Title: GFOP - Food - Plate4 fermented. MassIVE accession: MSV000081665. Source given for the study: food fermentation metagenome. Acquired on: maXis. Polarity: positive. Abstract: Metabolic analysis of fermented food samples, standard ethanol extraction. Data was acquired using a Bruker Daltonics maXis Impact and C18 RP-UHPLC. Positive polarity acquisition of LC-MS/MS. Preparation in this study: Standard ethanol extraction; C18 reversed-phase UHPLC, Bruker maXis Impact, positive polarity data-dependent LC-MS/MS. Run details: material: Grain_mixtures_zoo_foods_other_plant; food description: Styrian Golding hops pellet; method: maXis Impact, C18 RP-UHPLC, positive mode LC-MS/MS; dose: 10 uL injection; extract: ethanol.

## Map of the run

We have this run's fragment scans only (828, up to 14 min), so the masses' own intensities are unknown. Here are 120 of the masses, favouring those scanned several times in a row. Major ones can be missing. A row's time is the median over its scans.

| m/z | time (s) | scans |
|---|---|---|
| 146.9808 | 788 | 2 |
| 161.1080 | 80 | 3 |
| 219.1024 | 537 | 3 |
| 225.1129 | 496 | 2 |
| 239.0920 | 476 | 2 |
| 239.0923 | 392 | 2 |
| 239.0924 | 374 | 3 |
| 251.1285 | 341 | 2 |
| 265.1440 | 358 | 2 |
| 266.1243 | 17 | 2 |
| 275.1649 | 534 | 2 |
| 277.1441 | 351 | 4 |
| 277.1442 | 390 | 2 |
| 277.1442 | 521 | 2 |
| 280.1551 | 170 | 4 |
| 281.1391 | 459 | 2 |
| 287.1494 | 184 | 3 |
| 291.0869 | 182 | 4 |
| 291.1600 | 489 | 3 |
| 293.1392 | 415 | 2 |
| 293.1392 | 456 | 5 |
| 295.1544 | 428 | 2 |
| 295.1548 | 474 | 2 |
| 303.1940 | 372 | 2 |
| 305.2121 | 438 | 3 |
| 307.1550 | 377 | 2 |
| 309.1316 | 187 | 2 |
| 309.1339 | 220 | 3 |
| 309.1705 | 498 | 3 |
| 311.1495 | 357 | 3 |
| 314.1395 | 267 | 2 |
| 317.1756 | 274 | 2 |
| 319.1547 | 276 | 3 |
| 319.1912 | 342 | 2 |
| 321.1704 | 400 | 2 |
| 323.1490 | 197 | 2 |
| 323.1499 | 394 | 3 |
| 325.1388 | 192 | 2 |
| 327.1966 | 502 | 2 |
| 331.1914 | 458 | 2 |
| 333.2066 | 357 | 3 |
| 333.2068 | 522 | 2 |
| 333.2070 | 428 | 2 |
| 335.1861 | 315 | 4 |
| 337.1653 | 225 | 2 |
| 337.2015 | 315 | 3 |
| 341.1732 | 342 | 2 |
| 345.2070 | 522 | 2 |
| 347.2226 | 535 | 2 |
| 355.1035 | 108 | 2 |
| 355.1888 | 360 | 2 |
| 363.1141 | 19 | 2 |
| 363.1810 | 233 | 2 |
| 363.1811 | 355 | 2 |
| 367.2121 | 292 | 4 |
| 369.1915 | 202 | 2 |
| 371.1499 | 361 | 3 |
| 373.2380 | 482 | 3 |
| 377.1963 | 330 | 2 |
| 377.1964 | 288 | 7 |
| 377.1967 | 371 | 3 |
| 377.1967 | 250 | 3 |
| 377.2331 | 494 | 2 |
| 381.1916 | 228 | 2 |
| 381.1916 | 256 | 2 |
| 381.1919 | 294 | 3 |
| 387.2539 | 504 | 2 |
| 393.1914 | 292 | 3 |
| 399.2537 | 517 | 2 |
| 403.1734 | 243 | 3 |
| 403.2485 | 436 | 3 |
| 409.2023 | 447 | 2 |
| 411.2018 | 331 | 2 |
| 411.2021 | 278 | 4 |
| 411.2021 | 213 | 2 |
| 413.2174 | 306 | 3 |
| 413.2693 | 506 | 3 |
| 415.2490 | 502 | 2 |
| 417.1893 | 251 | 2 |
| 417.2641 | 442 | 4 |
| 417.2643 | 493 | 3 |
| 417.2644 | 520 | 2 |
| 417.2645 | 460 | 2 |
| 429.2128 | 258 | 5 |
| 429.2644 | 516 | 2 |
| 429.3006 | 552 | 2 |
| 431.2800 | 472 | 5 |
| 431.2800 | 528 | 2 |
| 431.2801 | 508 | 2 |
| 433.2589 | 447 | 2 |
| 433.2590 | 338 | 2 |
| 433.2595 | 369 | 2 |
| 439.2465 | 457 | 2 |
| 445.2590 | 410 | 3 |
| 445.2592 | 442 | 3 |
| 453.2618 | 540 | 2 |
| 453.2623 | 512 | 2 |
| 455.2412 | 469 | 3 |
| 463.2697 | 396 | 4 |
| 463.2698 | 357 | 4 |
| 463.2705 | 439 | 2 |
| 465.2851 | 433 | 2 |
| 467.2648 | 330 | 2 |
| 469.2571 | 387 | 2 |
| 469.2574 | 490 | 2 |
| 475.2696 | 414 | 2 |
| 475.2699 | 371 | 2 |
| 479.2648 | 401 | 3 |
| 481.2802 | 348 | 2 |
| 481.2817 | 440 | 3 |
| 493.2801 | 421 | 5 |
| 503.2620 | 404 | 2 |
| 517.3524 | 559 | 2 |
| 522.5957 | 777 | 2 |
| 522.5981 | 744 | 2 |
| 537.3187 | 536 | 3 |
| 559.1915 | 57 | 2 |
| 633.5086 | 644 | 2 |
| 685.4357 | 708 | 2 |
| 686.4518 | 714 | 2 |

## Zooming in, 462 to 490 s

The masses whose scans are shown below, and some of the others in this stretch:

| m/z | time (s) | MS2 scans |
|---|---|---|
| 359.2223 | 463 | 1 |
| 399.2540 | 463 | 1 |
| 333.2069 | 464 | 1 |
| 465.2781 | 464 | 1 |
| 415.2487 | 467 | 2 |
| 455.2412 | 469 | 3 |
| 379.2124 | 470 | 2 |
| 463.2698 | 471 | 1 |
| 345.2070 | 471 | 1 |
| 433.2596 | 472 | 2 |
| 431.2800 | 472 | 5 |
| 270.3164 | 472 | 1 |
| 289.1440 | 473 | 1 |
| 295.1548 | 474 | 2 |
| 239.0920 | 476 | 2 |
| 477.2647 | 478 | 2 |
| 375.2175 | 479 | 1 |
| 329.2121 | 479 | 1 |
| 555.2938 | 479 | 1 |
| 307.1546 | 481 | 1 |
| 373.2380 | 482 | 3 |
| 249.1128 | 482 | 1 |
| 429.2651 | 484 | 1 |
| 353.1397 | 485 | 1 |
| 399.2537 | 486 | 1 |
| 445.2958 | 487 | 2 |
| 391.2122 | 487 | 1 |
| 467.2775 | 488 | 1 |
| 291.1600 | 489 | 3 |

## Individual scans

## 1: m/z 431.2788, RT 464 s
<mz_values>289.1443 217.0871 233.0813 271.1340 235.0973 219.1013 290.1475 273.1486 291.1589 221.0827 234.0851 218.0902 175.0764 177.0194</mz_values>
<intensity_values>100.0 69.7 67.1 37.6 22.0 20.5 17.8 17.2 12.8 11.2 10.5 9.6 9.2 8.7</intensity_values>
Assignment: Likely formula C26H38O5 ([M+H]+, ion C26H39O5+). Estimated probability 0.93.
Fragment ions:
- m/z 175.0764 C11H11O2+
- m/z 177.0194 C9H5O4+
- m/z 217.0871 C13H13O3+
- m/z 221.0827 C12H13O4+
- m/z 233.0813 C13H13O4+
- m/z 235.0973 C13H15O4+
- m/z 271.1340 C17H19O3+
- m/z 273.1486 C17H21O3+
- m/z 289.1443 C17H21O4+

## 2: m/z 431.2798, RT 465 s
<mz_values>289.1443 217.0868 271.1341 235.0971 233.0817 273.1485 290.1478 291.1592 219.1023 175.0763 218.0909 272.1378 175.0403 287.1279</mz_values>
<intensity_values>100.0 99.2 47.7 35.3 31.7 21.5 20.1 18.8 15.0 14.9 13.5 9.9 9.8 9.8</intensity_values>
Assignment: Likely formula C26H38O5 ([M+H]+, ion C26H39O5+). Estimated probability 0.94.
Fragment ions:
- m/z 175.0403 C10H7O3+
- m/z 175.0763 C11H11O2+
- m/z 217.0868 C13H13O3+
- m/z 219.1023 C13H15O3+
- m/z 233.0817 C13H13O4+
- m/z 235.0971 C13H15O4+
- m/z 271.1341 C17H19O3+
- m/z 273.1485 C17H21O3+
- m/z 287.1279 C17H19O4+
- m/z 289.1443 C17H21O4+
- m/z 291.1592 C17H23O4+

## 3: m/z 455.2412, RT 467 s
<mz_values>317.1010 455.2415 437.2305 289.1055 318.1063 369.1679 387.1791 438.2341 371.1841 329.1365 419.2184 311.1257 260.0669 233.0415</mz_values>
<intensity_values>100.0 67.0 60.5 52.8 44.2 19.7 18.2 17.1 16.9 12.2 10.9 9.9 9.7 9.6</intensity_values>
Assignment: Likely formula C25H36O6 ([M+Na]+, ion C25H36NaO6+). Estimated probability 0.98.
Fragment ions:
- m/z 289.1055 C14H18NaO5+
- m/z 311.1257 C17H20NaO4+
- m/z 317.1010 C15H18NaO6+
- m/z 329.1365 C17H22NaO5+
- m/z 369.1679 C20H26NaO5+
- m/z 371.1841 C20H28NaO5+
- m/z 387.1791 C20H28NaO6+
- m/z 437.2305 C25H34NaO5+
- m/z 455.2415 precursor

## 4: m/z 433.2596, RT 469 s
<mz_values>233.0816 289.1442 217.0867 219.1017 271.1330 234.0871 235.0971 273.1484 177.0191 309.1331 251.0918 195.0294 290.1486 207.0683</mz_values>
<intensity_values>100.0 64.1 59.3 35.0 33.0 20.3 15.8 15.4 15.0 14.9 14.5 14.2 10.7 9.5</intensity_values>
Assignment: Comes out with scan 3, and together they fit one molecule, C25H36O6, as [M+Na]+ there and [M+H]+ here. The ion is then C25H37O6+.
Fragment ions:
- m/z 177.0191 C9H5O4+
- m/z 195.0294 C9H7O5+
- m/z 217.0867 C13H13O3+
- m/z 219.1017 C13H15O3+
- m/z 233.0816 C13H13O4+
- m/z 235.0971 C13H15O4+
- m/z 251.0918 C13H15O5+
- m/z 271.1330 C17H19O3+
- m/z 273.1484 C17H21O3+
- m/z 289.1442 C17H21O4+

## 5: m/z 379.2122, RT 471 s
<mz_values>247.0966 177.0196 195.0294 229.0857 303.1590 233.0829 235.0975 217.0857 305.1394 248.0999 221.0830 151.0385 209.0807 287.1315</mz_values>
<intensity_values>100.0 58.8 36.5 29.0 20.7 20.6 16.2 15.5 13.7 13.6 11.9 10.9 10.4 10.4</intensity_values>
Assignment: Likely formula C21H30O6 ([M+H]+, ion C21H31O6+). Estimated probability 0.84.
Fragment ions:
- m/z 177.0196 C9H5O4+
- m/z 195.0294 C9H7O5+
- m/z 221.0830 C12H13O4+
- m/z 233.0829 C13H13O4+
- m/z 235.0975 C13H15O4+
- m/z 247.0966 C14H15O4+
- m/z 303.1590 C18H23O4+
- m/z 305.1394 C17H21O5+

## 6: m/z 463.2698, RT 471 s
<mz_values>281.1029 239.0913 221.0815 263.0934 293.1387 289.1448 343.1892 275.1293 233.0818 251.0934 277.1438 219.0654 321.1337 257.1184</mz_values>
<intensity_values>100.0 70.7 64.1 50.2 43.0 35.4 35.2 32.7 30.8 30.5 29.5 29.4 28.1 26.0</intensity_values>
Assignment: Best ion formula, uncertain: C26H39O7+. Estimated probability 0.58.
Fragment ions:
- m/z 219.0654 C12H11O4+
- m/z 221.0815 C12H13O4+
- m/z 233.0818 C13H13O4+
- m/z 239.0913 C12H15O5+
- m/z 251.0934 C13H15O5+
- m/z 257.1184 C16H17O3+
- m/z 263.0934 C14H15O5+
- m/z 275.1293 C16H19O4+
- m/z 277.1438 C16H21O4+
- m/z 281.1029 C14H17O6+
- m/z 289.1448 C17H21O4+
- m/z 293.1387 C16H21O5+
- m/z 321.1337 C17H21O6+

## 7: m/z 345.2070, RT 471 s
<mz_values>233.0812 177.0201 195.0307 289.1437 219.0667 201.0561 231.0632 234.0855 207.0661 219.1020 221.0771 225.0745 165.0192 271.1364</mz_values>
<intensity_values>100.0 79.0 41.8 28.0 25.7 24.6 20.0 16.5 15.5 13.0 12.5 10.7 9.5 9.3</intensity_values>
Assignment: Ion formula C21H29O4+; adduct and structure open. Estimated probability 0.98.
Fragment ions:
- m/z 165.0192 C8H5O4+
- m/z 201.0561 C12H9O3+
- m/z 207.0661 C11H11O4+
- m/z 219.0667 C12H11O4+
- m/z 219.1020 C13H15O3+
- m/z 233.0812 C13H13O4+
- m/z 289.1437 C17H21O4+

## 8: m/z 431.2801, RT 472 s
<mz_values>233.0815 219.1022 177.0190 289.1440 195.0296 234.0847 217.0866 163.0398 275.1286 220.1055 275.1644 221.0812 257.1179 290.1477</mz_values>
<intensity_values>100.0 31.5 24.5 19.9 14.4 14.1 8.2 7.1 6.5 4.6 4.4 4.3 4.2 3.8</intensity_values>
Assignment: Likely formula C26H38O5 ([M+H]+, ion C26H39O5+). A better scan would help confirm this. Estimated probability 0.87.
Structure candidates for C26H38O5 [M+H]+, most likely first:
- Lupulone C, CC(C)=CCC1(CC=C(C)C)C(=O)C(C(=O)CC(C)C)=C2OC(C(C)(C)O)CC2=C1O, p=0.28
- CCC(C)C(=O)C1=C(O)C(CC=C(C)C)=C2OC(C(C)(C)O)CC2(CC=C(C)C)C1=O (in silico), p=0.06
- CCC(C)C(=O)C1=C2OC(C(C)(C)O)CC2=C(O)C(CC=C(C)C)(CC=C(C)C)C1=O, p=0.05
- not listed, p=0.61
Fragment ions:
- m/z 163.0398 C9H7O3+
- m/z 177.0190 C9H5O4+
- m/z 195.0296 C9H7O5+
- m/z 217.0866 C13H13O3+
- m/z 219.1022 C13H15O3+
- m/z 221.0812 C12H13O4+
- m/z 233.0815 C13H13O4+
- m/z 257.1179 C16H17O3+
- m/z 275.1286 C16H19O4+
- m/z 275.1644 C17H23O3+
- m/z 289.1440 C17H21O4+

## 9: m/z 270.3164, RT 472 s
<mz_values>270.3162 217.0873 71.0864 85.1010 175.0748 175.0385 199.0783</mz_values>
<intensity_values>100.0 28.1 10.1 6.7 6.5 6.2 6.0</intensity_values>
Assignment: Ion formula C18H40N+; adduct and structure open.

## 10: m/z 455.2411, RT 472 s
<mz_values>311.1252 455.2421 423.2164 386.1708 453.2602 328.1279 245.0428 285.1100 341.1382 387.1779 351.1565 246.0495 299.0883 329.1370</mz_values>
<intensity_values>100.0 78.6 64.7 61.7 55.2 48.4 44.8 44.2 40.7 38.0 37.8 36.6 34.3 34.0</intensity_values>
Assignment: Best ion formula, uncertain: C25H36NaO6+. Estimated probability 0.58.
Fragment ions:
- m/z 245.0428 C11H10NaO5+
- m/z 285.1100 C15H18NaO4+
- m/z 329.1370 C17H22NaO5+
- m/z 341.1382 C18H22NaO5+
- m/z 386.1708 C20H27NaO6+•
- m/z 387.1779 C20H28NaO6+
- m/z 423.2164 C24H32NaO5+
- m/z 455.2421 precursor

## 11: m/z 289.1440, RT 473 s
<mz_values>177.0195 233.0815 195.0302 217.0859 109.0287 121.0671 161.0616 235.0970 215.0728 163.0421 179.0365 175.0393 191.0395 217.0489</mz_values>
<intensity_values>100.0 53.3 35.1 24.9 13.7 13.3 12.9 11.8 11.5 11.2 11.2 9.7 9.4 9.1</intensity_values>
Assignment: Ion formula C17H21O4+; adduct and structure open. Estimated probability 0.97.
Structure candidates for C17H20O4 [M+H]+, most likely first:
- CC(C)=CCc1cc(C(=O)O)cc(C(=O)C=C(C)C)c1O, p=0.22
- CC(C)=CCc1cc(C(=O)O)cc2c1OC(C)(C)CC2=O, p=0.15
- not listed, p=0.63
Fragment ions:
- m/z 109.0287 C6H5O2+
- m/z 175.0393 C10H7O3+
- m/z 177.0195 C9H5O4+
- m/z 217.0859 C13H13O3+
- m/z 233.0815 C13H13O4+
- m/z 235.0970 C13H15O4+

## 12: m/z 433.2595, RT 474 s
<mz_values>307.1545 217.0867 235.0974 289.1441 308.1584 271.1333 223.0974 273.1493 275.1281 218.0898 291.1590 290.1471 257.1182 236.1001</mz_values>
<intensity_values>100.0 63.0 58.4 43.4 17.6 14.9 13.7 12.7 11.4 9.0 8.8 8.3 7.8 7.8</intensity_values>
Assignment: Appears at about the same time as scan 3, and together they fit one molecule, C25H36O6, as [M+Na]+ there and [M+H]+ here. That would make the ion C25H37O6+.
Fragment ions:
- m/z 217.0867 C13H13O3+
- m/z 223.0974 C12H15O4+
- m/z 235.0974 C13H15O4+
- m/z 257.1182 C16H17O3+
- m/z 271.1333 C17H19O3+
- m/z 273.1493 C17H21O3+
- m/z 275.1281 C16H19O4+
- m/z 289.1441 C17H21O4+
- m/z 291.1590 C17H23O4+
- m/z 307.1545 C17H23O5+

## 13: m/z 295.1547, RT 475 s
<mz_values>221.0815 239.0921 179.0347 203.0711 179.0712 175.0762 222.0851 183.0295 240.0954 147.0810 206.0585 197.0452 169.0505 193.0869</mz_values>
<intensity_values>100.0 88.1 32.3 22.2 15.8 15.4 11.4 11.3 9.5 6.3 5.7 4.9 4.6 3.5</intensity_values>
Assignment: Likely formula C16H22O5 ([M+H]+, ion C16H23O5+). Estimated probability 0.99.
Fragment ions:
- m/z 147.0810 C10H11O+
- m/z 169.0505 C8H9O4+
- m/z 175.0762 C11H11O2+
- m/z 179.0347 C9H7O4+
- m/z 179.0712 C10H11O3+
- m/z 183.0295 C8H7O5+
- m/z 197.0452 C9H9O5+
- m/z 221.0815 C12H13O4+
- m/z 239.0921 C12H15O5+

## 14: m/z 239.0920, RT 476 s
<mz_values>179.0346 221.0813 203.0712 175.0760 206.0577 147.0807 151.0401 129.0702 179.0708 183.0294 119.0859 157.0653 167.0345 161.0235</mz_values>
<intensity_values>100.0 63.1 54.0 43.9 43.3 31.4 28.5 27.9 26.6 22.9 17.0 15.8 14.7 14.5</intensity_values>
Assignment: Ion formula C12H15O5+; adduct and structure open. Estimated probability 1.00.
Fragment ions:
- m/z 119.0859 C9H11+
- m/z 129.0702 C10H9+
- m/z 147.0807 C10H11O+
- m/z 151.0401 C8H7O3+
- m/z 157.0653 C11H9O+
- m/z 161.0235 C9H5O3+
- m/z 167.0345 C8H7O4+
- m/z 175.0760 C11H11O2+
- m/z 179.0346 C9H7O4+
- m/z 179.0708 C10H11O3+
- m/z 183.0294 C8H7O5+
- m/z 203.0712 C12H11O3+
- m/z 206.0577 C11H10O4+•
- m/z 221.0813 C12H13O4+

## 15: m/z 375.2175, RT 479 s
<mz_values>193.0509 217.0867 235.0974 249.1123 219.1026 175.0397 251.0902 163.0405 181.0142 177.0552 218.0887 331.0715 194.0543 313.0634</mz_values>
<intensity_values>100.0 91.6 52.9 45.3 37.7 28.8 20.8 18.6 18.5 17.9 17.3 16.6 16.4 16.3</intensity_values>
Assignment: Ion formula C22H31O5+; adduct and structure open. Estimated probability 0.98.
Fragment ions:
- m/z 163.0405 C9H7O3+
- m/z 175.0397 C10H7O3+
- m/z 177.0552 C10H9O3+
- m/z 181.0142 C8H5O5+
- m/z 193.0509 C10H9O4+
- m/z 217.0867 C13H13O3+
- m/z 219.1026 C13H15O3+
- m/z 235.0974 C13H15O4+
- m/z 249.1123 C14H17O4+

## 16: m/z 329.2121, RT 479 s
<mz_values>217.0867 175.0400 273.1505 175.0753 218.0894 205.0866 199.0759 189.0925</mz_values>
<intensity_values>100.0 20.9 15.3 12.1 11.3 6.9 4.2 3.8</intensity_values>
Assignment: Likely formula C21H28O3 ([M+H]+, ion C21H29O3+). Estimated probability 0.85.
Fragment ions:
- m/z 175.0400 C10H7O3+
- m/z 175.0753 C11H11O2+
- m/z 199.0759 C13H11O2+
- m/z 205.0866 C12H13O3+
- m/z 217.0867 C13H13O3+
- m/z 273.1505 C17H21O3+

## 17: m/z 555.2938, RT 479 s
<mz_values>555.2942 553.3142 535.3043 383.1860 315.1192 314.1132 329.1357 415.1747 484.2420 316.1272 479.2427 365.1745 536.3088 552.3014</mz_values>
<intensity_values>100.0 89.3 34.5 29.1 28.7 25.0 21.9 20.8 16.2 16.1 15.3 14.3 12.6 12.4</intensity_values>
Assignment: Best ion formula, uncertain: C30H44NaO8+.

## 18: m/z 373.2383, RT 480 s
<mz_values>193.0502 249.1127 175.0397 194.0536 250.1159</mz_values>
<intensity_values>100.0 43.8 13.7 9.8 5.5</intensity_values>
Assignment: Likely formula C23H32O4 ([M+H]+, ion C23H33O4+). Estimated probability 0.89.
Structure candidates for C23H32O4 [M+H]+, most likely first:
- CC(C)=CCCC(C)=CCc1c(O)c(CC=C(C)C)c(C)c(C(=O)O)c1O, p=0.10
- CC(=O)c1c(O)c(CC=C(C)C)c(O)c(CC=C(C)CCC=C(C)C)c1O (in silico), p=0.06
- CC(=O)C1=C(O)C(CC=C(C)C)=C(O)C(CC=C(C)C)(CC=C(C)C)C1=O, p=0.04
- not listed, p=0.80
Fragment ions:
- m/z 175.0397 C10H7O3+
- m/z 193.0502 C10H9O4+
- m/z 249.1127 C14H17O4+

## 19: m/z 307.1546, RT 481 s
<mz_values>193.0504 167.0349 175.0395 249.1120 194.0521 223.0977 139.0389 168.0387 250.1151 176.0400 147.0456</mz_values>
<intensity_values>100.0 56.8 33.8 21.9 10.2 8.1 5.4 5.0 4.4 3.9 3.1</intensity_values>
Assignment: Likely formula C17H22O5 ([M+H]+, ion C17H23O5+). Estimated probability 0.90.
Fragment ions:
- m/z 139.0389 C7H7O3+
- m/z 167.0349 C8H7O4+
- m/z 175.0395 C10H7O3+
- m/z 193.0504 C10H9O4+
- m/z 223.0977 C12H15O4+
- m/z 249.1120 C14H17O4+

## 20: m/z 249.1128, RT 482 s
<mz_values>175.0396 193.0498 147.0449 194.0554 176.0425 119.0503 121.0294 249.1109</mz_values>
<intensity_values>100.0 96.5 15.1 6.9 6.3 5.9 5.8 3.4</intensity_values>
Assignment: Ion formula C14H17O4+; adduct and structure open. Estimated probability 1.00.
Fragment ions:
- m/z 119.0503 C8H7O+
- m/z 121.0294 C7H5O2+
- m/z 147.0449 C9H7O2+
- m/z 175.0396 C10H7O3+
- m/z 193.0498 C10H9O4+
- m/z 249.1109 precursor

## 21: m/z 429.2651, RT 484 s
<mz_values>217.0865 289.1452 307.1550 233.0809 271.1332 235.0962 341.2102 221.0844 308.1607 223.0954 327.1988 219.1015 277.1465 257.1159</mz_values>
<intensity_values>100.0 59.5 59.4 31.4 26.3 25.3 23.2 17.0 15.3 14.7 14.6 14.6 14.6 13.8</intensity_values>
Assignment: Ion formula C26H37O5+; adduct and structure open. Estimated probability 0.95.
Fragment ions:
- m/z 217.0865 C13H13O3+
- m/z 219.1015 C13H15O3+
- m/z 233.0809 C13H13O4+
- m/z 271.1332 C17H19O3+
- m/z 289.1452 C17H21O4+
- m/z 307.1550 C17H23O5+
- m/z 327.1988 C21H27O3+

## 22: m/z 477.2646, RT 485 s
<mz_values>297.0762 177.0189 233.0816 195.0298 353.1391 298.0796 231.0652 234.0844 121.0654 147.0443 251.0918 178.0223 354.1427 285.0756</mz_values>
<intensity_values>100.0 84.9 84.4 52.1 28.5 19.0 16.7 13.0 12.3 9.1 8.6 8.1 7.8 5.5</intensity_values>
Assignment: Likely formula C30H36O5 ([M+H]+, ion C30H37O5+). Estimated probability 0.97. Likely class: Flavonoids.
Structure candidates for C30H36O5 [M+H]+, most likely first:
- CC(C)=CCC1=C(O)C(CC=C(C)C)(CC=C(C)C)C(=O)C2=C1OC(c1ccc(O)cc1)CC2=O, p=0.14
- CC(C)=CCCC(C)=CCc1c(O)c(CC=C(C)C)c(O)c2c1OC(c1ccc(O)cc1)CC2=O (in silico), p=0.06
- CC(C)=CCCC(C)=CCc1c(O)c(CC=C(C)C)c2c(c1O)C(=O)CC(c1ccc(O)cc1)O2 (in silico), p=0.04
- not listed, p=0.76
Fragment ions:
- m/z 121.0654 C8H9O+
- m/z 147.0443 C9H7O2+
- m/z 177.0189 C9H5O4+
- m/z 195.0298 C9H7O5+
- m/z 231.0652 C13H11O4+
- m/z 233.0816 C13H13O4+
- m/z 251.0918 C13H15O5+
- m/z 297.0762 C17H13O5+
- m/z 353.1391 C21H21O5+

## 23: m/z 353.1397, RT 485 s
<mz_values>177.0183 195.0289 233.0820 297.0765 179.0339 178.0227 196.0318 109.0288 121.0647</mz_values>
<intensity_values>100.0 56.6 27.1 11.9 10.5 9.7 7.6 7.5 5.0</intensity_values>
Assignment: Ion formula C21H21O5+; adduct and structure open. Estimated probability 0.99.
Fragment ions:
- m/z 109.0288 C6H5O2+
- m/z 121.0647 C8H9O+
- m/z 177.0183 C9H5O4+
- m/z 179.0339 C9H7O4+
- m/z 195.0289 C9H7O5+
- m/z 233.0820 C13H13O4+
- m/z 297.0765 C17H13O5+

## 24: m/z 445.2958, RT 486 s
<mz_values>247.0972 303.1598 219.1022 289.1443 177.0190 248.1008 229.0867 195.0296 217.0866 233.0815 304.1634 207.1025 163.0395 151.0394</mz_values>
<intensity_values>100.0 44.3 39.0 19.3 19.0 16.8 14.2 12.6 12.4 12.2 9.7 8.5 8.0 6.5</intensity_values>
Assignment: Tentative formulas, best first: C27H41O5+ 0.84. Under C27H41O5+: fragments: 303.1598 C18H23O4+, 289.1443 C17H21O4+, 247.0972 C14H15O4+, 233.0815 C13H13O4+, 229.0867 C14H13O3+, 219.1022 C13H15O3+, 217.0866 C13H13O3+, 207.1025 C12H15O3+, 195.0296 C9H7O5+, 177.0190 C9H5O4+, 163.0395 C9H7O3+, 151.0394 C8H7O3+.

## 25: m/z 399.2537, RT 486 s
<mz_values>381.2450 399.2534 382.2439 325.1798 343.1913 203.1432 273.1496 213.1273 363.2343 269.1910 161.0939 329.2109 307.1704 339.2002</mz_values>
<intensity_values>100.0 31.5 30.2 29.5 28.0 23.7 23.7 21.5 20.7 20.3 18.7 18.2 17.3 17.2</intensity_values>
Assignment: Likely formula C25H34O4 ([M+H]+, ion C25H35O4+). Estimated probability 0.78.
Fragment ions:
- m/z 203.1432 C14H19O+
- m/z 213.1273 C15H17O+
- m/z 269.1910 C19H25O+
- m/z 273.1496 C17H21O3+
- m/z 325.1798 C21H25O3+
- m/z 343.1913 C21H27O4+
- m/z 363.2343 C25H31O2+
- m/z 381.2450 C25H33O3+
- m/z 399.2534 precursor

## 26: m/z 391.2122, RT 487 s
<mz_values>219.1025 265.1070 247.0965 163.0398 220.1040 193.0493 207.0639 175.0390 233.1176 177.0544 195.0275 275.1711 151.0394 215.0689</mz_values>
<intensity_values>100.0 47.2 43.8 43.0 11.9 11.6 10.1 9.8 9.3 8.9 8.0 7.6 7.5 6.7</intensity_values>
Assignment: Likely formula C22H30O6 ([M+H]+, ion C22H31O6+). Estimated probability 0.89.
Fragment ions:
- m/z 151.0394 C8H7O3+
- m/z 163.0398 C9H7O3+
- m/z 175.0390 C10H7O3+
- m/z 219.1025 C13H15O3+
- m/z 233.1176 C14H17O3+
- m/z 247.0965 C14H15O4+
- m/z 265.1070 C14H17O5+

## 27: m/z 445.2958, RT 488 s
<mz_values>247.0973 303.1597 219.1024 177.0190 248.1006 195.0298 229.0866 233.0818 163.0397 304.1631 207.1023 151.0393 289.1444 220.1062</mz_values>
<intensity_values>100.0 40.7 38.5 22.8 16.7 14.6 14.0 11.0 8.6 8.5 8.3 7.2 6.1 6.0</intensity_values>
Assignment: Tentative formulas, best first: C27H41O5+ 0.85. Under C27H41O5+: peaks explained: 303.1597 C18H23O4+, 289.1444 C17H21O4+, 247.0973 C14H15O4+, 233.0818 C13H13O4+, 229.0866 C14H13O3+, 219.1024 C13H15O3+, 207.1023 C12H15O3+, 195.0298 C9H7O5+, 177.0190 C9H5O4+, 163.0397 C9H7O3+, 151.0393 C8H7O3+.

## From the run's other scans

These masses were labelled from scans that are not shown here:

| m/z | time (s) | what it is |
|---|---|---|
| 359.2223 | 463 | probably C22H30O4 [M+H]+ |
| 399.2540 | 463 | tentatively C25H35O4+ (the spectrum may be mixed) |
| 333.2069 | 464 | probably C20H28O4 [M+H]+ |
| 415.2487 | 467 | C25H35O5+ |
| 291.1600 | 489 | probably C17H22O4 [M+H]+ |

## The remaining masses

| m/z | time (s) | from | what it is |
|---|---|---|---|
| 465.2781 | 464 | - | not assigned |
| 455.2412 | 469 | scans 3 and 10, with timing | probably [M+Na]+ of the molecule that gives 433.2596 (C25H36O6) |
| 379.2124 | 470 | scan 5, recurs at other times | probably C21H30O6 [M+H]+ (perhaps background, or a peak's tail) |
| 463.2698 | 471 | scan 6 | tentatively C26H39O7+ |
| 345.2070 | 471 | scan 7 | C21H29O4+ |
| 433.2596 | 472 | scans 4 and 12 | probably C25H36O6 [M+H]+ |
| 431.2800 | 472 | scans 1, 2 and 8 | probably C26H38O5 [M+H]+ |
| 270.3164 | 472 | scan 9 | probably C18H40N+ |
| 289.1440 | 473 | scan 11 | C17H21O4+ |
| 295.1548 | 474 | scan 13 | probably C16H22O5 [M+H]+ |
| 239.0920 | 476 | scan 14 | C12H15O5+ |
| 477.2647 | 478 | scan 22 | probably C30H36O5 [M+H]+ |
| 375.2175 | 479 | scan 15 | C22H31O5+ |
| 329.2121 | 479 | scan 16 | probably C21H28O3 [M+H]+ |
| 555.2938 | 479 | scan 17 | tentatively C30H44NaO8+ |
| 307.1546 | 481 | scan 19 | probably C17H22O5 [M+H]+ |
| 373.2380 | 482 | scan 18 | probably C23H32O4 [M+H]+ |
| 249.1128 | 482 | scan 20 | C14H17O4+ |
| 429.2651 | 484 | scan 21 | C26H37O5+ |
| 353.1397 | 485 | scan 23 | C21H21O5+ |
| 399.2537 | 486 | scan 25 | probably C25H34O4 [M+H]+ |
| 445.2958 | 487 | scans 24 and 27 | not assigned |
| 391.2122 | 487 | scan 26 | probably C22H30O6 [M+H]+ |
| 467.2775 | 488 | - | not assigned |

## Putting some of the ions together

- At 472 s, 2 masses probably come from one molecule, C25H36O6: 433.2596 [M+H]+ and 455.2412 [M+Na]+.